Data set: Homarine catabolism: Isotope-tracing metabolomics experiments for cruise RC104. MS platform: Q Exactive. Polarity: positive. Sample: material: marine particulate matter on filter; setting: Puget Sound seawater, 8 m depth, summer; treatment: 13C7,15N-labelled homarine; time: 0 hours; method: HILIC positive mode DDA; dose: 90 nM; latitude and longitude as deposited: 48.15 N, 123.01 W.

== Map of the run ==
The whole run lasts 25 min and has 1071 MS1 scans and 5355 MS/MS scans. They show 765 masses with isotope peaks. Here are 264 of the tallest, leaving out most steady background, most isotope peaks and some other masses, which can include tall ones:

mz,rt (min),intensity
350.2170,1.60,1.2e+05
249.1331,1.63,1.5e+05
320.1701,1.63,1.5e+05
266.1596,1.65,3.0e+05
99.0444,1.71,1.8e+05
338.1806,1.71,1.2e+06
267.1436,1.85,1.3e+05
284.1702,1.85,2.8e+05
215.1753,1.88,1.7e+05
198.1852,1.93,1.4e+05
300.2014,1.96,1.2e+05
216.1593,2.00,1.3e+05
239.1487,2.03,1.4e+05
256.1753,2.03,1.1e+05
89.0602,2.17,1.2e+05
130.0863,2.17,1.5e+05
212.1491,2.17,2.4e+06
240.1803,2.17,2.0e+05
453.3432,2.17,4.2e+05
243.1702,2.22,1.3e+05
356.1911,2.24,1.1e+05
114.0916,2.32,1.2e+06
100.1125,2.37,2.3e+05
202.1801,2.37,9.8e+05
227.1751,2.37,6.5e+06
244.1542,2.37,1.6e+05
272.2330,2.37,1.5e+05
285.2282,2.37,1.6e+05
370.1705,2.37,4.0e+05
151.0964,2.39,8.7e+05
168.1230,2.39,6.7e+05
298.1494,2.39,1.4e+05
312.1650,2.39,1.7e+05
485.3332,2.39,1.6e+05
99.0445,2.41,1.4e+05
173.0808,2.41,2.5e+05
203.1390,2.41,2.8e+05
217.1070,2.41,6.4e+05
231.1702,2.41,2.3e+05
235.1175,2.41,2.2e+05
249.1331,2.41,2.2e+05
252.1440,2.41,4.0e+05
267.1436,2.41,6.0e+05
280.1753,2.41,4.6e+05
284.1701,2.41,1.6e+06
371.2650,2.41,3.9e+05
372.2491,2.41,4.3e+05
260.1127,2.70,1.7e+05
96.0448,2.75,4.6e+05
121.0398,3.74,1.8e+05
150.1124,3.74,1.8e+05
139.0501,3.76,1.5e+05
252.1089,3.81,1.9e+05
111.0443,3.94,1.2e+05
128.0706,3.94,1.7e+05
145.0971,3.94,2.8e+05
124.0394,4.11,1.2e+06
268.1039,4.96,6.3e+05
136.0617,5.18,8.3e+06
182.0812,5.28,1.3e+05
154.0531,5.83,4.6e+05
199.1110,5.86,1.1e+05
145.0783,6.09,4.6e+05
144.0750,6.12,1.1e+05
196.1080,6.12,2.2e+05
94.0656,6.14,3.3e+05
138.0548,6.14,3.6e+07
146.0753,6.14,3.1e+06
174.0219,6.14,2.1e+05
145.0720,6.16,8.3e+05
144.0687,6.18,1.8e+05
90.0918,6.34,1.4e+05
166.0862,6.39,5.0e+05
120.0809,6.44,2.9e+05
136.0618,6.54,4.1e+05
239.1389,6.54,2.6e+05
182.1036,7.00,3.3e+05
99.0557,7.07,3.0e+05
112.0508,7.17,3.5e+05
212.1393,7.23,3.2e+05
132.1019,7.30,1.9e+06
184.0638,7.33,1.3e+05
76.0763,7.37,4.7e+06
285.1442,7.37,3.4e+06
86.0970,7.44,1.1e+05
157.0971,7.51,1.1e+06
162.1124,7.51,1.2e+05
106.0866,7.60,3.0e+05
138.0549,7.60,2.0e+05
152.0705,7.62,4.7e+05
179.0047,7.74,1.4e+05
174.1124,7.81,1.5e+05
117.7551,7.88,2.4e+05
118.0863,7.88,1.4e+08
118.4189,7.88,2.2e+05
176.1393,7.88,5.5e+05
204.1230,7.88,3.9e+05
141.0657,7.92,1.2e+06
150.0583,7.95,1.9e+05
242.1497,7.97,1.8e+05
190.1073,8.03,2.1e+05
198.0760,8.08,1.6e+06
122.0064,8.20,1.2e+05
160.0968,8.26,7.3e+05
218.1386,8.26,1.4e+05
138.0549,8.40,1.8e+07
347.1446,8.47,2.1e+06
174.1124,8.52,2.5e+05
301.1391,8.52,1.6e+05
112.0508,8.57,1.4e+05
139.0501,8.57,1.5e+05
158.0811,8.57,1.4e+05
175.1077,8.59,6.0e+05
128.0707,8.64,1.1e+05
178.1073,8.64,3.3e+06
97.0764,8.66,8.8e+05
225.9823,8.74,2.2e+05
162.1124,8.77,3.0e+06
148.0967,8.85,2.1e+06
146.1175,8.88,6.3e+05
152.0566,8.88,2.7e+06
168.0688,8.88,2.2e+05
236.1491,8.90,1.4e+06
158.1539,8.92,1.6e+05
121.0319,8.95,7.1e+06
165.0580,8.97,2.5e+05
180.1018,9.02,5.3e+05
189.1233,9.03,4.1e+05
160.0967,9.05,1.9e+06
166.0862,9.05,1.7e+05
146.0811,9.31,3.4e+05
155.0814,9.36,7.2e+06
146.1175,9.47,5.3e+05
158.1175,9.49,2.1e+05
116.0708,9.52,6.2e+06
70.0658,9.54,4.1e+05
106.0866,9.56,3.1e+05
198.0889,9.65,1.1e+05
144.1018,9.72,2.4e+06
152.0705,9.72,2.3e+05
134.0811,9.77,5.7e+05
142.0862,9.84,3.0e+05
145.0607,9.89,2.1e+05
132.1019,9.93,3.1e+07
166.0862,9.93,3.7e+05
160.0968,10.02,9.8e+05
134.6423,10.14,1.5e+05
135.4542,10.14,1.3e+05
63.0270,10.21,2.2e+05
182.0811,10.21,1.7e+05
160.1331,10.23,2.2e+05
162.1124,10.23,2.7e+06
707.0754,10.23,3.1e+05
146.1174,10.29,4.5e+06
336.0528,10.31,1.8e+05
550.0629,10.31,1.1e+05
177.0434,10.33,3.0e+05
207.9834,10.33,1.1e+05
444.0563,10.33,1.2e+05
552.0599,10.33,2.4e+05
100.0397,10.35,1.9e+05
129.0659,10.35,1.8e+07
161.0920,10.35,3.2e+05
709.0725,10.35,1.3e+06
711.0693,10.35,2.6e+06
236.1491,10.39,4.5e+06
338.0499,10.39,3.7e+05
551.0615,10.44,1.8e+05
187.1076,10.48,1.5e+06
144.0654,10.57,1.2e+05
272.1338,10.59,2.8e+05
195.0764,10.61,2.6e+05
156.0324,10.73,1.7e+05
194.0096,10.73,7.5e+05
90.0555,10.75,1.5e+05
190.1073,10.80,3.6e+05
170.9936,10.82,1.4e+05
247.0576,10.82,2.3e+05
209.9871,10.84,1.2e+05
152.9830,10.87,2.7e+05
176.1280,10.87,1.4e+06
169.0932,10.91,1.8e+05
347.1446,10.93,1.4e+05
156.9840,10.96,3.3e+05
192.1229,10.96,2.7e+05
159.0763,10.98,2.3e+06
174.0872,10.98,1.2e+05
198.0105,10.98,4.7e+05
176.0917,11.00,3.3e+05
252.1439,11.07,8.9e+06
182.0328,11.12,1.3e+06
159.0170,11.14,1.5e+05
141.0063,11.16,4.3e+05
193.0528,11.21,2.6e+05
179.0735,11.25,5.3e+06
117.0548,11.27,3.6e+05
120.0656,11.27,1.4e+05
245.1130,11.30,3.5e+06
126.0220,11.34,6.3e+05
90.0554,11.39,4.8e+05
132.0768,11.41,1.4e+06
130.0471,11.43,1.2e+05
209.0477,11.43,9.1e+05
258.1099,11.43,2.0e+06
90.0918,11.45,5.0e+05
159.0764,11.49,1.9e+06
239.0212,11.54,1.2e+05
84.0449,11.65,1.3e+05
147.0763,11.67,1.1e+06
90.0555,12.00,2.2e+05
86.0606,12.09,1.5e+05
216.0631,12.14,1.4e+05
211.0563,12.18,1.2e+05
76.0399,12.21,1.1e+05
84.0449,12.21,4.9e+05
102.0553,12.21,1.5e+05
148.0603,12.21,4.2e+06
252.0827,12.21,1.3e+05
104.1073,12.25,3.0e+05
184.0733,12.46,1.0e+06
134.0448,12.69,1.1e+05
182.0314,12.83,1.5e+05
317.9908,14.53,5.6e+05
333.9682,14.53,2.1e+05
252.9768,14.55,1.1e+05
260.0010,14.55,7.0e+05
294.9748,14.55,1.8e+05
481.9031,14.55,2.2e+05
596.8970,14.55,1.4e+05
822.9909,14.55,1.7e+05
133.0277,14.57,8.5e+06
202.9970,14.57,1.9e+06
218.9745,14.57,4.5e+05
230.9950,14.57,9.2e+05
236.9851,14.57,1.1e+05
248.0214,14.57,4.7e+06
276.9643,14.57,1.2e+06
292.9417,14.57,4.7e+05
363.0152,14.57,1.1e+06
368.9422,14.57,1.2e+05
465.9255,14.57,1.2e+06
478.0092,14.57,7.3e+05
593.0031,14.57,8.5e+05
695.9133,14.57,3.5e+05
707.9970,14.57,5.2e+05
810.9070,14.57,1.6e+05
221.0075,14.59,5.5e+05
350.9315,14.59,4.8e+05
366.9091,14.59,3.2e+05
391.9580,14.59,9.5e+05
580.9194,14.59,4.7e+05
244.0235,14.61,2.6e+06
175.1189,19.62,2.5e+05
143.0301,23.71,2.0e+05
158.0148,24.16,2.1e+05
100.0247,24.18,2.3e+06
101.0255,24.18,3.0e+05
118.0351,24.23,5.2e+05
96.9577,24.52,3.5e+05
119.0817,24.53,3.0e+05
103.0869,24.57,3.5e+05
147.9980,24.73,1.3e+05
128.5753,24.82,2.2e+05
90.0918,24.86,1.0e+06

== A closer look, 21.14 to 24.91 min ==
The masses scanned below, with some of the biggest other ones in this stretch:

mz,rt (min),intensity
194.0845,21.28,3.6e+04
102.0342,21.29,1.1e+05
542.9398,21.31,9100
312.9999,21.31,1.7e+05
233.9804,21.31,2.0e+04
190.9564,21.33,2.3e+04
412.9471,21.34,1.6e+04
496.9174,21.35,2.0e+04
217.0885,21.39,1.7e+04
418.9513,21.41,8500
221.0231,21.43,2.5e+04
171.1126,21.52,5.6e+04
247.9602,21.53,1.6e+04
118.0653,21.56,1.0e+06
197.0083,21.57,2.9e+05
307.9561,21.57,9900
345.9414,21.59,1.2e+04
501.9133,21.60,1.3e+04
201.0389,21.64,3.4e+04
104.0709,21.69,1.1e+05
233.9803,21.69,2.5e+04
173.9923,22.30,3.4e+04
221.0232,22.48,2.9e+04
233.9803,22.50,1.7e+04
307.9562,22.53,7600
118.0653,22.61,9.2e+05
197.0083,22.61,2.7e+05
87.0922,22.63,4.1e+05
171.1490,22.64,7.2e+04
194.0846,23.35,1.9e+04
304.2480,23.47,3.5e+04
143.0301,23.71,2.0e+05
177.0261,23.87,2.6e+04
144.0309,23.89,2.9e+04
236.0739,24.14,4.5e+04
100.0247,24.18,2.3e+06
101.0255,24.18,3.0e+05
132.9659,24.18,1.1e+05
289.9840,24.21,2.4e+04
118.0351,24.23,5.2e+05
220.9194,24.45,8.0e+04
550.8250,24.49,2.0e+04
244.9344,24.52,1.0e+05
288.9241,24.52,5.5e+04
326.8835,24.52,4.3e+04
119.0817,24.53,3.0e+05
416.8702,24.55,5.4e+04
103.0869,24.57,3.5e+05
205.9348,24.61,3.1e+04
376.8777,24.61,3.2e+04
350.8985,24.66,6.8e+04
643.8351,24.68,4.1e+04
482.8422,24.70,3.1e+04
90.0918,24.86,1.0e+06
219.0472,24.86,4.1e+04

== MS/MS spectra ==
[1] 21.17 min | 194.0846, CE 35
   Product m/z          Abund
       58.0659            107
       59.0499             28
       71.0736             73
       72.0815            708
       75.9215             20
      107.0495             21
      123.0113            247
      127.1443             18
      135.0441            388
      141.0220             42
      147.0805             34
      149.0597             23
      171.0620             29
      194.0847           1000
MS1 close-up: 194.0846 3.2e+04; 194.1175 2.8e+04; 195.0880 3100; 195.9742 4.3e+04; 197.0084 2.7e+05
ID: Ion formula probably C7H16NO3S+.
Annotated peaks:
- 58.0659 C3H8N+
- 72.0815 C4H10N+
- 123.0113 C3H7O3S+ loss of C4H9N
- 194.0847 C7H16NO3S+ precursor

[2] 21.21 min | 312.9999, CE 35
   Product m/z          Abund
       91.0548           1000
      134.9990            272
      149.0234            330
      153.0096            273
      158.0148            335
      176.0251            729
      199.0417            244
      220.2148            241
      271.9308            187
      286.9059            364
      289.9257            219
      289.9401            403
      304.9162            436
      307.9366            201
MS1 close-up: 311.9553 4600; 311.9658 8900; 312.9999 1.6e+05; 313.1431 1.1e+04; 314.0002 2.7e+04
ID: Small ions: 149.0234 C8H5O3+, 91.0548 C7H7+. Possible markers: 149.0234 (phthalate), 91.0548 (benzyl or tropylium).

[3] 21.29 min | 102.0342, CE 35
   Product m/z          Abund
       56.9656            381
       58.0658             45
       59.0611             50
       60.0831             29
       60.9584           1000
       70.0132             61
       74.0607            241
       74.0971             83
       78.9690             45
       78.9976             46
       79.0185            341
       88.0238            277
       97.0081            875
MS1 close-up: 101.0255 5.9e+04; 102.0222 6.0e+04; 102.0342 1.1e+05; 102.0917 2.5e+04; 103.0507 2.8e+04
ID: No annotation. The spectrum may be mixed.

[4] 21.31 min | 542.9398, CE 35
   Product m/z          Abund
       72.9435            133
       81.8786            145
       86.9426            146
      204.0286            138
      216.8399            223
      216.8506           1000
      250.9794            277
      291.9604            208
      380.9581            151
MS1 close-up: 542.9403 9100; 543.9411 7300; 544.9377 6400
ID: Likely inorganic or metal-containing ion.

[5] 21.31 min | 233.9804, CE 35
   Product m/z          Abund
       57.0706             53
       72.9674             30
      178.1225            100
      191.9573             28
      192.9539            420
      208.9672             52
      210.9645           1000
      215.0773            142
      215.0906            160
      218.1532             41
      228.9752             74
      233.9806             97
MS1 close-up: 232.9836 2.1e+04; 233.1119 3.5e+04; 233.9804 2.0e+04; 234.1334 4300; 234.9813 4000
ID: Likely inorganic or metal-containing ion.

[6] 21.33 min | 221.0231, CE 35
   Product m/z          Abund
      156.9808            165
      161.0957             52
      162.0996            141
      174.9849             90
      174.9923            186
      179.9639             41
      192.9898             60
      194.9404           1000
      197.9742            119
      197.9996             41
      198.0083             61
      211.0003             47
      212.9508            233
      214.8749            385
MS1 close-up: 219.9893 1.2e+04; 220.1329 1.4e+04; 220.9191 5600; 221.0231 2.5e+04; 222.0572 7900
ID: Likely inorganic or metal-containing ion.

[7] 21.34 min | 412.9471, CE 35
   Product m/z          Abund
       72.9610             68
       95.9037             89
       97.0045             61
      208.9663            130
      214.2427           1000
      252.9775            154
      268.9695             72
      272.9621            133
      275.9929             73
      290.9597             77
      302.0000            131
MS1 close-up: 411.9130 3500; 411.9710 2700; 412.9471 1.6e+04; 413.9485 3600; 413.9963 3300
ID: Likely inorganic or metal-containing ion. A better scan would help confirm this.

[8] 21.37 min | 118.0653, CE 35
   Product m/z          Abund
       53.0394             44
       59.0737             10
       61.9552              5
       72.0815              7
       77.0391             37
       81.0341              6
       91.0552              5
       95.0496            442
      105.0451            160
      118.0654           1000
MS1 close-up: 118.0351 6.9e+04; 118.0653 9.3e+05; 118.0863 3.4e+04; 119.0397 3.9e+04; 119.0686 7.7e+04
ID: Ion formula probably C8H8N+.

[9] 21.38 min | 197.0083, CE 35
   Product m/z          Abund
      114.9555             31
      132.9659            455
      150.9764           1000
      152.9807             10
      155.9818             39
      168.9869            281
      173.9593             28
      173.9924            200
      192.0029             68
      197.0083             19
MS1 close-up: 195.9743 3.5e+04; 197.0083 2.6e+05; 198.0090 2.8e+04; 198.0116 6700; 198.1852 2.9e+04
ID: Likely inorganic or metal-containing ion.

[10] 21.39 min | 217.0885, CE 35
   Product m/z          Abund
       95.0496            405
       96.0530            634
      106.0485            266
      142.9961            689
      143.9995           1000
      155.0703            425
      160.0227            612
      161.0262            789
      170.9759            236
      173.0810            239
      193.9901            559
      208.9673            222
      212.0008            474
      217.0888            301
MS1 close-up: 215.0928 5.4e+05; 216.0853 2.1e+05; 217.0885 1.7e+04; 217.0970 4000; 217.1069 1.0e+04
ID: Losses from the precursor: C4H8 to 161.0262. Small ions: 155.0703 C8H11O3+, 95.0496 C6H7O+.

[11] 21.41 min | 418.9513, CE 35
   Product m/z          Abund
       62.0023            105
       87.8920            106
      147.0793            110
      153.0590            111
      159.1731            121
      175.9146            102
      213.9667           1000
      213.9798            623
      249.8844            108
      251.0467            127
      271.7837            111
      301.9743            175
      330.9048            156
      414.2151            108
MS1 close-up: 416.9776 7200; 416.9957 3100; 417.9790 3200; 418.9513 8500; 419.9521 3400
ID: Likely inorganic or metal-containing ion.

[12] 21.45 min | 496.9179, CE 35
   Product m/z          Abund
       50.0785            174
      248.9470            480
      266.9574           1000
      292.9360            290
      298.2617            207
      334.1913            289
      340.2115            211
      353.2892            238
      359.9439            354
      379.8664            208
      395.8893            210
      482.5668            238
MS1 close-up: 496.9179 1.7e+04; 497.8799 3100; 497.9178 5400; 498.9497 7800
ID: Likely inorganic or metal-containing ion.

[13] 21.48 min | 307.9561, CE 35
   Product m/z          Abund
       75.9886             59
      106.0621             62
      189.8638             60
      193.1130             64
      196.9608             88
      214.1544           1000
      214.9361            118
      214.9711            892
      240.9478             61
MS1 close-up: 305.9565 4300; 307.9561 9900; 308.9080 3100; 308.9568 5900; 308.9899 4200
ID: Likely inorganic or metal-containing ion.

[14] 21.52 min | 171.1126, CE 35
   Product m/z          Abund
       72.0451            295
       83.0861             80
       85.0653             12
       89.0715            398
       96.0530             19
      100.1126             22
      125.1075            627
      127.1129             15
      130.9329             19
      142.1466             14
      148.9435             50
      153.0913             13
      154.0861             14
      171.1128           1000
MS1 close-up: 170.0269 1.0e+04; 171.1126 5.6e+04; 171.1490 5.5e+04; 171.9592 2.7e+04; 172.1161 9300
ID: C8H15N2O2+; most likely C8H14N2O2 as [M+H]+. No structure assigned. Likely class: Carboxylic acids and derivatives. The spectrum may be mixed.
Annotated peaks:
- 72.0451 C3H6NO+ loss of C5H9NO
- 83.0861 C6H11+ loss of C2H4N2O2
- 89.0715 C3H9N2O+ loss of C5H6O
- 125.1075 C7H13N2+ loss of CH2O2
- 171.1128 C8H15N2O2+ precursor

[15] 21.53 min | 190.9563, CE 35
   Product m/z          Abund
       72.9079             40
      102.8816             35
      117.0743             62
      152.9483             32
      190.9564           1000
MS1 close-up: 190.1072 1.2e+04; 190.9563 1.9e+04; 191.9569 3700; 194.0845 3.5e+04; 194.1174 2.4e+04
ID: Likely inorganic or metal-containing ion.

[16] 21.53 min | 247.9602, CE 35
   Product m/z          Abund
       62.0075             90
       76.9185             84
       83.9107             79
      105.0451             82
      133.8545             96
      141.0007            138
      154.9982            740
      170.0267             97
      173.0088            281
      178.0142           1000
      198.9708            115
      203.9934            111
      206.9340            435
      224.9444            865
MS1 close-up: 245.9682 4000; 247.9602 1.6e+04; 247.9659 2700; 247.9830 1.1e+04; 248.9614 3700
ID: Likely inorganic or metal-containing ion. A better scan would help confirm this.

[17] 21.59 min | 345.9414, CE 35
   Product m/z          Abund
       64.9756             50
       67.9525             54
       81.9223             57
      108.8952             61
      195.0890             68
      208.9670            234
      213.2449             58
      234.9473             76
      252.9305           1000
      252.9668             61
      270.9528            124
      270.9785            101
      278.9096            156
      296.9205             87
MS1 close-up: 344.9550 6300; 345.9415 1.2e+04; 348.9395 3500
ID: Likely inorganic or metal-containing ion.

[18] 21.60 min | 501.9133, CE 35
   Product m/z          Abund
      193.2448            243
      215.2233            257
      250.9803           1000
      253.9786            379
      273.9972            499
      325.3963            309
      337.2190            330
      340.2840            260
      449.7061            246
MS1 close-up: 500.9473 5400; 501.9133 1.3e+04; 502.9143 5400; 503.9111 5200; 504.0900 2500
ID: Likely inorganic or metal-containing ion. A better scan would help confirm this.

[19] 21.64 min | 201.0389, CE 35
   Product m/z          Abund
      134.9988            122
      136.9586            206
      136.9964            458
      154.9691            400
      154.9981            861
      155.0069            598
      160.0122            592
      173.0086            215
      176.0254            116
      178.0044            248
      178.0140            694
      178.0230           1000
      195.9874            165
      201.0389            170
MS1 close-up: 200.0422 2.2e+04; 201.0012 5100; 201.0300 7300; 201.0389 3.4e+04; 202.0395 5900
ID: Losses from the precursor: C2H4 to 173.0086, C2H6O to 154.9981. Small ions: 173.0086 C6H5O6+.

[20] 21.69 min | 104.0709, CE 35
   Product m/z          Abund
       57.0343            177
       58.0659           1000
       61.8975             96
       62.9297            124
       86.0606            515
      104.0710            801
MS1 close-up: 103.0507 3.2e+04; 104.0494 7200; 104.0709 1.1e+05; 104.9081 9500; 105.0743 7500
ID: [M+H]+ of C4H9NO2; a weak lead is 3-aminoisobutanoic acid, CC(CN)C(=O)O or something close to it.
Structure candidates for C4H9NO2 [M+H]+, most likely first:
- 3-aminoisobutanoic acid, CC(CN)C(=O)O: 36%
- not listed: 64%
Annotated peaks:
- 57.0343 C3H5O+ loss of CH5NO
- 58.0659 C3H8N+ loss of CH2O2
- 86.0606 C4H8NO+ loss of H2O
- 104.0710 C4H10NO2+ precursor

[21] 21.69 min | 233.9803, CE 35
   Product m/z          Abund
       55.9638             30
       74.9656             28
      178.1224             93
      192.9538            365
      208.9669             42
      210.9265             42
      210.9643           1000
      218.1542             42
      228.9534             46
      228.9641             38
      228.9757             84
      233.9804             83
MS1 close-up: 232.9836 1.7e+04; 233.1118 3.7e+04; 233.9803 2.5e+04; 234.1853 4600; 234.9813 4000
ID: Likely inorganic or metal-containing ion.

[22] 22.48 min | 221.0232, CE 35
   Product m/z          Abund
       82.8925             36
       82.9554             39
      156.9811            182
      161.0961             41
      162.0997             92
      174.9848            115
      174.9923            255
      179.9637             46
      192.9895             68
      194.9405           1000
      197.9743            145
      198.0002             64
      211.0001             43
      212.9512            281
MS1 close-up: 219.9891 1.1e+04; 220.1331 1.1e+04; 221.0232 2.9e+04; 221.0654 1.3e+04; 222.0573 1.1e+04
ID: Likely inorganic or metal-containing ion.

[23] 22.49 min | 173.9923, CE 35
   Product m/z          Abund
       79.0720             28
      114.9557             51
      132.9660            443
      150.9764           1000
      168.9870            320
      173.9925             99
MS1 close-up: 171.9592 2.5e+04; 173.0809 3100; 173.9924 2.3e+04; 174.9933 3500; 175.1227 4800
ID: Likely inorganic or metal-containing ion.

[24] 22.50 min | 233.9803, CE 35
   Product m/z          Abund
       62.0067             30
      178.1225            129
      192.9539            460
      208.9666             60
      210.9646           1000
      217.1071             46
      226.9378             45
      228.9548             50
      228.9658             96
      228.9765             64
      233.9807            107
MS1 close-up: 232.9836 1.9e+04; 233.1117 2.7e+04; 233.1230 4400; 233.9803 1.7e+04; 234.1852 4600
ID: Likely inorganic or metal-containing ion.

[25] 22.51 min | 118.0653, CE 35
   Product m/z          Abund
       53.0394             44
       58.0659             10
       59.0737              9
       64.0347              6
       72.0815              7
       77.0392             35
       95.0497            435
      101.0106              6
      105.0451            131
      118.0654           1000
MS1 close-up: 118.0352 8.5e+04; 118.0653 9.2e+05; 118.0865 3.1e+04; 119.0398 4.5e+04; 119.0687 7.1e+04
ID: Ion formula probably C8H8N+.

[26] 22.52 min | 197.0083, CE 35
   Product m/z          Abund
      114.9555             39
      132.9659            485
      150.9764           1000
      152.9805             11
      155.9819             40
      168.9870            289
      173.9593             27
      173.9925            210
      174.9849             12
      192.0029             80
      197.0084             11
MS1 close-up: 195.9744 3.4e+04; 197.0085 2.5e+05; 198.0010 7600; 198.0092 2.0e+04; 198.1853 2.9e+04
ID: Likely inorganic or metal-containing ion.

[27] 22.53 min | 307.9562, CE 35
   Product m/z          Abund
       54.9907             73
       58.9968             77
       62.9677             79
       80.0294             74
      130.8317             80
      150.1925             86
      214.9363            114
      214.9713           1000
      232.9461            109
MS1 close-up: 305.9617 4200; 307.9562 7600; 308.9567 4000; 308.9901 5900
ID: Likely inorganic or metal-containing ion. A better scan would help confirm this.

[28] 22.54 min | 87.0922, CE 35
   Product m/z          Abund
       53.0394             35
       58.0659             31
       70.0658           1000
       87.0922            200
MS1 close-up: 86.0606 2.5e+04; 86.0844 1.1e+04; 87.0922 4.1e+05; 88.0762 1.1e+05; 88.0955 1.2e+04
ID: C4H11N2+; most likely C4H10N2 as [M+H]+. No structure assigned.
Annotated peaks:
- 70.0658 C4H8N+ loss of NH3
- 87.0922 C4H11N2+ precursor

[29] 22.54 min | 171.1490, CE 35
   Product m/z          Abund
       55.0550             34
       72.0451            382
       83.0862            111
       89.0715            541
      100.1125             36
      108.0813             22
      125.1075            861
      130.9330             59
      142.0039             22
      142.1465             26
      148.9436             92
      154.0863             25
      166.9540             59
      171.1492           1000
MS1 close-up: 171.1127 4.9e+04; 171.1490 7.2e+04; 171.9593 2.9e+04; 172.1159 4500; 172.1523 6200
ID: C9H19N2O+; most likely C9H18N2O as [M+H]+. No structure assigned. A better scan would help confirm this.
Structure candidates for C9H18N2O [M+H]+, most likely first:
- 3-Cyclohexyl-1,1-dimethylurea, CN(C)C(=O)NC1CCCCC1: 25%
- not listed: 75%
Annotated peaks:
- 72.0451 C3H6NO+ loss of C6H13N
- 83.0862 C6H11+ loss of C3H8N2O
- 89.0715 C3H9N2O+ loss of C6H10
- 100.1125 C6H14N+ loss of C3H5NO
- 125.1075 C7H13N2+ loss of C2H6O
- 171.1492 C9H19N2O+ precursor

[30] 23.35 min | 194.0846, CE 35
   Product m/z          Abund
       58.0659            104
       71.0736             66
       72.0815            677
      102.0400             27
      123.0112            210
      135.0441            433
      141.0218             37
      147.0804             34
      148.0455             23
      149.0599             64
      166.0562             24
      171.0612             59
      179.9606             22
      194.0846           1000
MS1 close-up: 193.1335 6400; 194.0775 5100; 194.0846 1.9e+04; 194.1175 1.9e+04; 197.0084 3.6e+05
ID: Composition C7H16NO3S+; not identified further. This ion alone may not settle the call.
Annotated peaks:
- 58.0659 C3H8N+
- 72.0815 C4H10N+
- 123.0112 C3H7O3S+ loss of C4H9N
- 194.0846 C7H16NO3S+ precursor

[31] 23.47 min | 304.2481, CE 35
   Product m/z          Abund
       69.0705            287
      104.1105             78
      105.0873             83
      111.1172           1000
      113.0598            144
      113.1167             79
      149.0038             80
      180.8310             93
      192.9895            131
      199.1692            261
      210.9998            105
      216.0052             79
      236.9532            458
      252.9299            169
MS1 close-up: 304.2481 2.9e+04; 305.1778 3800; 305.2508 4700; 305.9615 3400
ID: Composition C16H34NO4+; not identified further.
Structure candidates for C16H30O4 [M+NH4]+, most likely first:
- 2,2,4-Trimethyl-1,3-pentadienol diisobutyrate, CC(C)C(=O)OCC(C)(C)C(OC(=O)C(C)C)C(C)C: 39%
- 2,4,4-trimethylpentane-1,3-diyl bis(2-methylpropanoate), CC(C)C(=O)OCC(C)C(OC(=O)C(C)C)C(C)(C)C: 5%
- not listed: 56%
Annotated peaks:
- 69.0705 C5H9+
- 111.1172 C8H15+
- 113.0598 C6H9O2+
- 199.1692 C12H23O2+

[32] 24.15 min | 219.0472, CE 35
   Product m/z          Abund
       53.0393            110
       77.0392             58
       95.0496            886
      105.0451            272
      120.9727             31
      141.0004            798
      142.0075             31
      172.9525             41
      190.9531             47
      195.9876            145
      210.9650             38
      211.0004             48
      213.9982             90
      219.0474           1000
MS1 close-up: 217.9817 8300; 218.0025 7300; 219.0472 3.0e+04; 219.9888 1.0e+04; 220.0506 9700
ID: Losses from the precursor: C6H6 to 141.0004. Small ions: 95.0496 C6H7O+, 77.0392 C6H5+.

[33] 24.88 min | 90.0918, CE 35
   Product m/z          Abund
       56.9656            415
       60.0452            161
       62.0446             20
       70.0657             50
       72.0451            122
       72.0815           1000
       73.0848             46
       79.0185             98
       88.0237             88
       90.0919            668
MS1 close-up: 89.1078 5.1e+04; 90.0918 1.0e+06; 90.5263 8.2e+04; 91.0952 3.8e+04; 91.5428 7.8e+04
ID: Losses from the precursor: H2O to 72.0815. Small ions: 72.0815 C4H10N+.

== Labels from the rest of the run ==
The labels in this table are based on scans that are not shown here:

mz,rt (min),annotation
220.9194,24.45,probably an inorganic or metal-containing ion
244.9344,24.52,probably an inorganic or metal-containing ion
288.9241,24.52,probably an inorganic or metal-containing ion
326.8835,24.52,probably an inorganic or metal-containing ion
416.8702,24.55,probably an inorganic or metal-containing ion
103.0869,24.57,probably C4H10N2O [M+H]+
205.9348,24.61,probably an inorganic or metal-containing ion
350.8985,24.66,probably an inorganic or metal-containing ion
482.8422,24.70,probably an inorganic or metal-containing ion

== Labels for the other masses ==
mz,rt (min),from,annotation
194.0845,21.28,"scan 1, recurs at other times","tentatively C7H16NO3S+ (perhaps background, or a peak's tail)"
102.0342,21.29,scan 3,unknown
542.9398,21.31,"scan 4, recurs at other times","probably an inorganic or metal-containing ion (perhaps background, or a peak's tail)"
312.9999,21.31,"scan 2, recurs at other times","unknown (perhaps background, or a peak's tail)"
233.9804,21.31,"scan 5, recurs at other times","probably an inorganic or metal-containing ion (perhaps background, or a peak's tail)"
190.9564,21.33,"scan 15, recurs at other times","probably an inorganic or metal-containing ion (perhaps background, or a peak's tail)"
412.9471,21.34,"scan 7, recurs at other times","probably an inorganic or metal-containing ion (perhaps background, or a peak's tail)"
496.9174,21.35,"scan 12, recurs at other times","probably an inorganic or metal-containing ion (perhaps background, or a peak's tail)"
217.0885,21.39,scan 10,unknown
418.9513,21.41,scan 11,probably an inorganic or metal-containing ion
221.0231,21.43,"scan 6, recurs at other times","probably an inorganic or metal-containing ion (perhaps background, or a peak's tail)"
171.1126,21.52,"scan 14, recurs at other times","probably C8H14N2O2 [M+H]+ (the spectrum may be mixed) (perhaps background, or a peak's tail)"
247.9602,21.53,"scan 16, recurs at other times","probably an inorganic or metal-containing ion (perhaps background, or a peak's tail)"
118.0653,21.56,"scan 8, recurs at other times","tentatively C8H8N+ (perhaps background, or a peak's tail)"
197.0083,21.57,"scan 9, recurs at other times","probably an inorganic or metal-containing ion (perhaps background, or a peak's tail)"
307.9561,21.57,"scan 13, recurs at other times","probably an inorganic or metal-containing ion (perhaps background, or a peak's tail)"
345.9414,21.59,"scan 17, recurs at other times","probably an inorganic or metal-containing ion (perhaps background, or a peak's tail)"
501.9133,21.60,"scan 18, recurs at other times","probably an inorganic or metal-containing ion (perhaps background, or a peak's tail)"
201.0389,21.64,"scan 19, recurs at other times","unknown (perhaps background, or a peak's tail)"
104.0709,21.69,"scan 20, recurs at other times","tentatively 3-aminoisobutanoic acid or an isomer, C4H9NO2 [M+H]+ (perhaps background, or a peak's tail)"
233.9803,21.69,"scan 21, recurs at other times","probably an inorganic or metal-containing ion (perhaps background, or a peak's tail)"
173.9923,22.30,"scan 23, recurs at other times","probably an inorganic or metal-containing ion (perhaps background, or a peak's tail)"
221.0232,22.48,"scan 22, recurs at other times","probably an inorganic or metal-containing ion (perhaps background, or a peak's tail)"
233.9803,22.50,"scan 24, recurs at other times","probably an inorganic or metal-containing ion (perhaps background, or a peak's tail)"
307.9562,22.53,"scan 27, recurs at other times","probably an inorganic or metal-containing ion (perhaps background, or a peak's tail)"
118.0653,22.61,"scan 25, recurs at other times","tentatively C8H8N+ (perhaps background, or a peak's tail)"
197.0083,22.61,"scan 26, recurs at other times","probably an inorganic or metal-containing ion (perhaps background, or a peak's tail)"
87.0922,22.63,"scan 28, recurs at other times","probably C4H10N2 [M+H]+ (perhaps background, or a peak's tail)"
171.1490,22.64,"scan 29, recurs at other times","probably C9H18N2O [M+H]+ (perhaps background, or a peak's tail)"
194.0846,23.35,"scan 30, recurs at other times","probably C7H16NO3S+ (perhaps background, or a peak's tail)"
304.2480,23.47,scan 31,C16H34NO4+
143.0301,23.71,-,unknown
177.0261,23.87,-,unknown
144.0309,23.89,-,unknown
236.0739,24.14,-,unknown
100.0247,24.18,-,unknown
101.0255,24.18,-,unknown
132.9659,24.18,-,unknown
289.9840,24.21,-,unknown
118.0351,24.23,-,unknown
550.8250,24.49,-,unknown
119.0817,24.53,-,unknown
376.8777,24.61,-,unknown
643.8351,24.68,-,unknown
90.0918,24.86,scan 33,unknown
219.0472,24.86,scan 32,unknown